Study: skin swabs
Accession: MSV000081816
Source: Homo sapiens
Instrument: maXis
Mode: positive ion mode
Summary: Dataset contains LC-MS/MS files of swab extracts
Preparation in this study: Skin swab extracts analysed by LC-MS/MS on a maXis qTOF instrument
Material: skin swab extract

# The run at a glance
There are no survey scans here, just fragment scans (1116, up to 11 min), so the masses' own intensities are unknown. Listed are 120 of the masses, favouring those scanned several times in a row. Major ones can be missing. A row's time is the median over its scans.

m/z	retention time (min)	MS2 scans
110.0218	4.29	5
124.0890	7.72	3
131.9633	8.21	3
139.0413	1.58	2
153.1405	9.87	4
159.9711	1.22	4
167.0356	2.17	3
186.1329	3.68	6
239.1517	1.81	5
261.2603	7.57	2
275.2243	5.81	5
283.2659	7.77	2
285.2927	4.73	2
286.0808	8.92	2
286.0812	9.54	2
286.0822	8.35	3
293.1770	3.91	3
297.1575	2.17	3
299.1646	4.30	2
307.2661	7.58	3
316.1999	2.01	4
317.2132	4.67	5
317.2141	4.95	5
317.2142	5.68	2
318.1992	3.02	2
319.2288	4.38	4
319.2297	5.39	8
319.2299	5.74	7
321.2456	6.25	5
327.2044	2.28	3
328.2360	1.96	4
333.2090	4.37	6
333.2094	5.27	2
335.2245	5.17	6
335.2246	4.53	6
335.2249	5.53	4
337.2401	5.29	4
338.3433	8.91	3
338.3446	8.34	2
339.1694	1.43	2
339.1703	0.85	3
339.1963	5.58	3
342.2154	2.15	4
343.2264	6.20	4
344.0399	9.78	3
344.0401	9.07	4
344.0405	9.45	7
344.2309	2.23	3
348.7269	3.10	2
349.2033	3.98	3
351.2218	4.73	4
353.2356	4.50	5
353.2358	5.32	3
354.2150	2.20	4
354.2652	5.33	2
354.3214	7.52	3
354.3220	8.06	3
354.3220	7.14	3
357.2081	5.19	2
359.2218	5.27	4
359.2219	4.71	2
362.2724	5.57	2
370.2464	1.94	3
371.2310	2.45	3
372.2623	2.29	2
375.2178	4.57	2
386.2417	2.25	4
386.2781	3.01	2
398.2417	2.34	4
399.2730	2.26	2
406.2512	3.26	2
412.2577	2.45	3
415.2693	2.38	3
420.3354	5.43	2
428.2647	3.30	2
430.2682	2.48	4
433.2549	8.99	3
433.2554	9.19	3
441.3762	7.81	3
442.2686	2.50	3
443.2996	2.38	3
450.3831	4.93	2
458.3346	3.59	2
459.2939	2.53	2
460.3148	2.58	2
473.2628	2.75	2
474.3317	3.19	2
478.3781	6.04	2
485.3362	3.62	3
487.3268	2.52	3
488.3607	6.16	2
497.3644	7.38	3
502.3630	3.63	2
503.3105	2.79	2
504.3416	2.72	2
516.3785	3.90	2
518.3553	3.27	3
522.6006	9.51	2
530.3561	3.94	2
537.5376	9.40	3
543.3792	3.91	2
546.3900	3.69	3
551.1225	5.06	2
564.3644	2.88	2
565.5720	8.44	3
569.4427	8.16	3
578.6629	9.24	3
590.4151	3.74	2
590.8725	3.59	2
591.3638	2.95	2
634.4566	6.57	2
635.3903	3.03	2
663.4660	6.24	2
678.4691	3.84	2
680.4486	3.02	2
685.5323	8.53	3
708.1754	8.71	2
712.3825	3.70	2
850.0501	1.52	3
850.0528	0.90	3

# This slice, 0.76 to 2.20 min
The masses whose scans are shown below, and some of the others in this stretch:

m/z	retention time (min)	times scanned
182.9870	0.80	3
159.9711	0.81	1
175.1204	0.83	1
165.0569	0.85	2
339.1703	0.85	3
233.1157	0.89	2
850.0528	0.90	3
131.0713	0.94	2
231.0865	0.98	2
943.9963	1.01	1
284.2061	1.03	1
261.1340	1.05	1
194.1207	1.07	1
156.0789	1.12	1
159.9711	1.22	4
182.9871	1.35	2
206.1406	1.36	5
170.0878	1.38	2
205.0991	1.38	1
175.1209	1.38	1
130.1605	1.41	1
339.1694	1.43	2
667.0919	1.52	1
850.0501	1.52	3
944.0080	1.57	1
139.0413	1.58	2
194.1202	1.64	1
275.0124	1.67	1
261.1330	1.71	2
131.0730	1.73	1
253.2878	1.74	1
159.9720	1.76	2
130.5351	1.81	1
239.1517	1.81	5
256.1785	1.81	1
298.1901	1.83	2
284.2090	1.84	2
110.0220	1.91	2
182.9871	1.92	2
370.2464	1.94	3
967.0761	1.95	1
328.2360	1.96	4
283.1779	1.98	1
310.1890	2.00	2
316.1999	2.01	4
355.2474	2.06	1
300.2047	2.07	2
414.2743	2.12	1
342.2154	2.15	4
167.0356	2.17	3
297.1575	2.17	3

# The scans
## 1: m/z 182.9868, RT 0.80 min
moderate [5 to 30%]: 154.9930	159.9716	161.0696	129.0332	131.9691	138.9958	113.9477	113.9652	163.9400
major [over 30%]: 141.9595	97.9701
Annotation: Likely inorganic or metal-containing ion. (p = 0.80)

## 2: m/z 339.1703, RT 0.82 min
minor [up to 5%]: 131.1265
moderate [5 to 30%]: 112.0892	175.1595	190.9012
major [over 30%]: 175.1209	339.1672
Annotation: Tentative composition C20H23N2O3+. (p = 0.61).
Structure candidates for C20H22N2O3 [M+H]+, most likely first: O=C(CCN1CCN(c2ccccc2)CC1)c1ccc2c(c1)OCO2 (41%); something else (59%)
Fragment ions: 175.1209: C11H15N2+; 339.1672: C20H23N2O3+ precursor

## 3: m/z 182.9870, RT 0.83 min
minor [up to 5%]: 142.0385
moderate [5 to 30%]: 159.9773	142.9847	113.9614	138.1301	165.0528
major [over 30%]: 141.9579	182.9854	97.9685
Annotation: Likely inorganic or metal-containing ion. This scan alone may not settle the call. (p = 0.77)

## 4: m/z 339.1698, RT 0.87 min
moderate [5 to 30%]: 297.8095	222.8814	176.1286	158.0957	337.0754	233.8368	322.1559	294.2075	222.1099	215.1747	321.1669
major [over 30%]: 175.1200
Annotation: Ranked ion formulas (unconfirmed): C20H23N2O3+, score 0.40. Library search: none.

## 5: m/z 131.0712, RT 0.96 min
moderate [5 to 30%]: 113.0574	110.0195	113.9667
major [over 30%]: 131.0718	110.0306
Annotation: Tentative composition C6H11O3+.

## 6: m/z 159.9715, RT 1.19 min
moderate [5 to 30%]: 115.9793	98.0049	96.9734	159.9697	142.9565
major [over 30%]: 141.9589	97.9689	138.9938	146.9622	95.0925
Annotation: Tentative composition C4H2NO4S+. This scan alone may not settle the call. (p = 0.66).
Fragment ions: 97.9689: C3NOS+ loss of CH2O3; 115.9793: C3H2NO2S+ loss of CO2; 141.9589: C4NO3S+ loss of H2O; 159.9697: C4H2NO4S+ precursor

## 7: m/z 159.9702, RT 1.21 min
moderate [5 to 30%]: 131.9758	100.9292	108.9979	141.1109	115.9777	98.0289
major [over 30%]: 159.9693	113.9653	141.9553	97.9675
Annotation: Likely inorganic or metal-containing ion. (p = 0.80)

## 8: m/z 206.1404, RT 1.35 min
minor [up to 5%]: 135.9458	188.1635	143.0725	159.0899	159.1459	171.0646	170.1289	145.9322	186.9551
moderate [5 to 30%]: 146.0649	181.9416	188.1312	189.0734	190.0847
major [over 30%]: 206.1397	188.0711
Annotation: The ion is C9H20NO4+.

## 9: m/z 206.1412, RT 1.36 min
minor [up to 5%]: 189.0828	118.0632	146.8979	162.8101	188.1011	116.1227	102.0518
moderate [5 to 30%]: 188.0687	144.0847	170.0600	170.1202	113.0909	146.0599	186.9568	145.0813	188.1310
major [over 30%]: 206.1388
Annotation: Mass differences fit H2O to 188.1310, 2 H2O to 170.1202. No confident formula. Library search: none.

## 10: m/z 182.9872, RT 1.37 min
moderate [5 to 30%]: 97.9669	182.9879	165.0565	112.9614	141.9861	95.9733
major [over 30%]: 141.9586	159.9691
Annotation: Likely inorganic or metal-containing ion. (p = 0.80)

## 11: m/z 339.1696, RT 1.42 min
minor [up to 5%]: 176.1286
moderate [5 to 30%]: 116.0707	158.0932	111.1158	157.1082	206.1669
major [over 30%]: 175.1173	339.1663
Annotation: Low-mass fragments fit 116.0707 C5H10NO2+, 111.1158 C8H15+. No confident formula. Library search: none.

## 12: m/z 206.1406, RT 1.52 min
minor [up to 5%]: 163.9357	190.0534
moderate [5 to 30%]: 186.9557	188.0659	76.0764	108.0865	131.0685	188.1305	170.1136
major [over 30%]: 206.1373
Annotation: The ion is C9H20NO4+.

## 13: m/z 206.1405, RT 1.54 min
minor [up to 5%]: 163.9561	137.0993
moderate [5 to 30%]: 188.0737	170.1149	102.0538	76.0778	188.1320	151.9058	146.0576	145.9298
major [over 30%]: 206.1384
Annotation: Tentative composition C9H20NO4+.

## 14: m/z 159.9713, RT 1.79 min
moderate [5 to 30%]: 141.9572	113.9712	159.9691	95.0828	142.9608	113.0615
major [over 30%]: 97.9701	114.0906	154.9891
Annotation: Tentative composition C4H2NO4S+. This scan alone may not settle the call.

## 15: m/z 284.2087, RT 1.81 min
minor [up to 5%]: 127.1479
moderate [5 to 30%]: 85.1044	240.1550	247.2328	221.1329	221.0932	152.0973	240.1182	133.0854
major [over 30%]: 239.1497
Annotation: Ion C12H30NO6+, likely [M+NH4]+ of C12H26O6; structure open. (p = 0.85). Likely class: Organooxygen compounds. This scan alone may not settle the call.
Structure candidates for C12H26O6 [M+NH4]+, most likely first: 3,6,9,12,15-Pentaoxaheptadecan-1-ol, CCOCCOCCOCCOCCOCCO (49%); something else (51%)
Fragment ions: 127.1479: C9H19+; 133.0854: C6H13O3+; 239.1497: C10H23O6+ loss of C2H7N

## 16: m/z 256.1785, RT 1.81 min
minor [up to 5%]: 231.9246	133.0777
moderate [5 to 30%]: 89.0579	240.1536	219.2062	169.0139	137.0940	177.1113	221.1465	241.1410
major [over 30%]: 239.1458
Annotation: Likely pentaethylene glycol, OCCOCCOCCOCCOCCO (C10H22O6, [M+NH4]+). This scan alone may not settle the call. (p = 0.75).
Structure candidates for C10H22O6 [M+NH4]+, most likely first: pentaethylene glycol, OCCOCCOCCOCCOCCO (75%); something else (25%)
Fragment ions: 89.0579: C4H9O2+ from *CCOCCO; 177.1113: C8H17O4+ from *CCOCCOCCOCCO; 239.1458: C10H23O6+ loss of NH3

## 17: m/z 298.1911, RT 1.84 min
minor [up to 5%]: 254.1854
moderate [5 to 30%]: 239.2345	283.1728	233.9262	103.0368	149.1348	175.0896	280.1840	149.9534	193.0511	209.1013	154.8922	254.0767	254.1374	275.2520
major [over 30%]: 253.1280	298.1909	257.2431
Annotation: Tentative composition C18H24N3O+. Some main peaks are unassigned, so the spectrum may be mixed.

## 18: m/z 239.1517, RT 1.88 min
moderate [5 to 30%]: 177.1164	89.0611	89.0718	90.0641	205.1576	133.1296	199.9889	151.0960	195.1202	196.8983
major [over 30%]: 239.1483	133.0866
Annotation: Comes out with scan 16, and the two masses fit one molecule, C10H22O6, as [M+NH4]+ there and [M+H]+ here. The ion is then C10H23O6+.

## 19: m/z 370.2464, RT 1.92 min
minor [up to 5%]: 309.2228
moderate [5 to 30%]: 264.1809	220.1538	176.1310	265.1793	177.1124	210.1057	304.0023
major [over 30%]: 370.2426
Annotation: Ion C16H36NO8+, likely [M+H]+ of C16H35NO8; structure open. This scan alone may not settle the call. (p = 0.81).
Structure candidates for C16H35NO8 [M+H]+, most likely first: OCCOCCOCCNCCOCCOCCOCCOCCO (23%); OCCOCCOCCN(CCOCCO)CCOCCOCCO (13%); OCCOCCNCCOCCOCCOCCOCCOCCO (5%); something else (59%)
Fragment ions: 177.1124: C8H17O4+; 220.1538: C10H22NO4+; 264.1809: C12H26NO5+; 370.2426: C16H36NO8+ precursor

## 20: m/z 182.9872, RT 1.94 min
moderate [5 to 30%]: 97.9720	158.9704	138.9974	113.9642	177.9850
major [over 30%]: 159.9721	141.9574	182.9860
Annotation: Likely inorganic or metal-containing ion. (p = 0.80)

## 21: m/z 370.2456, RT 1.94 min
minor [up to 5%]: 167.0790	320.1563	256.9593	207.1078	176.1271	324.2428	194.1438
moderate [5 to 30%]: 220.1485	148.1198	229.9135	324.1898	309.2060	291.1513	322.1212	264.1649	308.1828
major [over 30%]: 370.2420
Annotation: Tentative composition C16H36NO8+. This scan alone may not settle the call.

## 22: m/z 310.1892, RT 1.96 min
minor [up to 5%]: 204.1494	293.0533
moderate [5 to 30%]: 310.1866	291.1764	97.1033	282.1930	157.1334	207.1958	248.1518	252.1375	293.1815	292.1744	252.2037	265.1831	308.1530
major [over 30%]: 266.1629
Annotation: Tentative composition C13H28NO7+. This scan alone may not settle the call. Some main peaks are unassigned, so the spectrum may be mixed.

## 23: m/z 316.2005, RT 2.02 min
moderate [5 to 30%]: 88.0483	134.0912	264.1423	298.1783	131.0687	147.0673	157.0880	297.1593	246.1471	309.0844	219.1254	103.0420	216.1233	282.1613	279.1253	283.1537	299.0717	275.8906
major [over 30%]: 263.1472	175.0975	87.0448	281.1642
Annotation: Mass differences fit H2O + NH3 to 281.1642. Low-mass fragments fit 87.0448 C4H7O2+. No confident formula. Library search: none.

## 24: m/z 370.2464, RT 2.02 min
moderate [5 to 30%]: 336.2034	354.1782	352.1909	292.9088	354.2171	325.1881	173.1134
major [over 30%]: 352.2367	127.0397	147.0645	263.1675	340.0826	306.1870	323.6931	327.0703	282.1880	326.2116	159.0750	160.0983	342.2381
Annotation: Tentative composition C16H36NO8+. This scan alone may not settle the call.

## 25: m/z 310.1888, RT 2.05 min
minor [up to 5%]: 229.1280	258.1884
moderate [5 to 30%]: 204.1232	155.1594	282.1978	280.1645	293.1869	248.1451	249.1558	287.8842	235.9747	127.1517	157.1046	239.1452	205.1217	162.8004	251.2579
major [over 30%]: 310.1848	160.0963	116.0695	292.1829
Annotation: Tentative composition C13H28NO7+. This scan alone may not settle the call.

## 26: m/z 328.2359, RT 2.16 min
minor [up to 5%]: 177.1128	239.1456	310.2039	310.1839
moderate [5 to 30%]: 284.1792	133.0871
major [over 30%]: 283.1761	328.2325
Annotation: Ion C14H34NO7+, likely [M+NH4]+ of C14H30O7; structure open. (p = 0.75). Likely class: Organooxygen compounds. This scan alone may not settle the call.
Structure candidates for C14H30O7 [M+NH4]+, most likely first: CCOCCOCCOCCOCCOCCOCCO (44%); something else (56%)
Fragment ions: 133.0871: C6H13O3+; 177.1128: C8H17O4+; 283.1761: C12H27O7+ loss of C2H7N; 328.2325: C14H34NO7+ precursor

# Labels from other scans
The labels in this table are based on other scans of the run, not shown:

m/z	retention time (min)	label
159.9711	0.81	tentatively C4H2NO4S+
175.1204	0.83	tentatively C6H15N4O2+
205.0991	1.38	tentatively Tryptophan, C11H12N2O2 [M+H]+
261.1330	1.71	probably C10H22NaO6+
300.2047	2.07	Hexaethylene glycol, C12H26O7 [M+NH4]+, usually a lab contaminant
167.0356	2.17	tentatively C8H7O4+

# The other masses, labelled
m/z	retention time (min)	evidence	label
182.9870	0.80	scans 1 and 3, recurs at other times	probably an inorganic or metal-containing ion (perhaps background, or a peak's tail)
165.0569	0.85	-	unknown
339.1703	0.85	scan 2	tentatively C20H23N2O3+
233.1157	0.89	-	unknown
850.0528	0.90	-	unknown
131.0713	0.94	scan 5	tentatively C6H11O3+
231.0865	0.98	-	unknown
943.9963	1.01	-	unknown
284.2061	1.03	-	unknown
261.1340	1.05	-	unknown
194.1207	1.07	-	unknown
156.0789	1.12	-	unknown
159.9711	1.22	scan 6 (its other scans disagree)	tentatively C4H2NO4S+
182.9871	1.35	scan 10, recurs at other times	probably an inorganic or metal-containing ion (perhaps background, or a peak's tail)
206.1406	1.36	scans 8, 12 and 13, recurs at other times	probably C9H20NO4+ (perhaps background, or a peak's tail)
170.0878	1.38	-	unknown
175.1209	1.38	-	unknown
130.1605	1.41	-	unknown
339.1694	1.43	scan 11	unknown
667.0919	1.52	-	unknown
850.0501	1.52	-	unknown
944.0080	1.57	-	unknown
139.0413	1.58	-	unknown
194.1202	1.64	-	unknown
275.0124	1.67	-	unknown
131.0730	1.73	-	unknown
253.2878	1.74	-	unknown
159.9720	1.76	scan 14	tentatively C4H2NO4S+
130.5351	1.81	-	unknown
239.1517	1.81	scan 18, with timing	probably [M+H]+ of the molecule that gives 256.1785 (likely pentaethylene glycol), usually a lab contaminant
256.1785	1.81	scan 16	likely pentaethylene glycol, C10H22O6 [M+NH4]+, usually a lab contaminant
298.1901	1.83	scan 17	tentatively C18H24N3O+ (the spectrum may be mixed)
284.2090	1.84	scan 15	probably C12H26O6 [M+NH4]+
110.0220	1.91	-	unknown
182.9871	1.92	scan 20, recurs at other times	probably an inorganic or metal-containing ion (perhaps background, or a peak's tail)
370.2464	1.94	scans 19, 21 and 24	probably C16H35NO8 [M+H]+, in a PEG-type series, so probably a contaminant
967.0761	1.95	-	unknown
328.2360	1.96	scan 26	probably C14H30O7 [M+NH4]+
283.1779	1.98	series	likely an ethoxylated polymer, one of a series 44.026 Da apart in neutral mass
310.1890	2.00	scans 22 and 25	tentatively C13H28NO7+ (the spectrum may be mixed), in a PEG-type series, so probably a contaminant
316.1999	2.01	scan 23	unknown
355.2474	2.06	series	likely an ethoxylated polymer, one of a series 44.026 Da apart in neutral mass
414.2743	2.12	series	likely an ethoxylated polymer, one of a series 44.026 Da apart in neutral mass
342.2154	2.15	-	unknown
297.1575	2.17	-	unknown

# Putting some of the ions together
- At 1.81 min, 2 masses probably come from one molecule, likely pentaethylene glycol (C10H22O6), usually a lab contaminant: 256.1785 [M+NH4]+ and 239.1517 [M+H]+.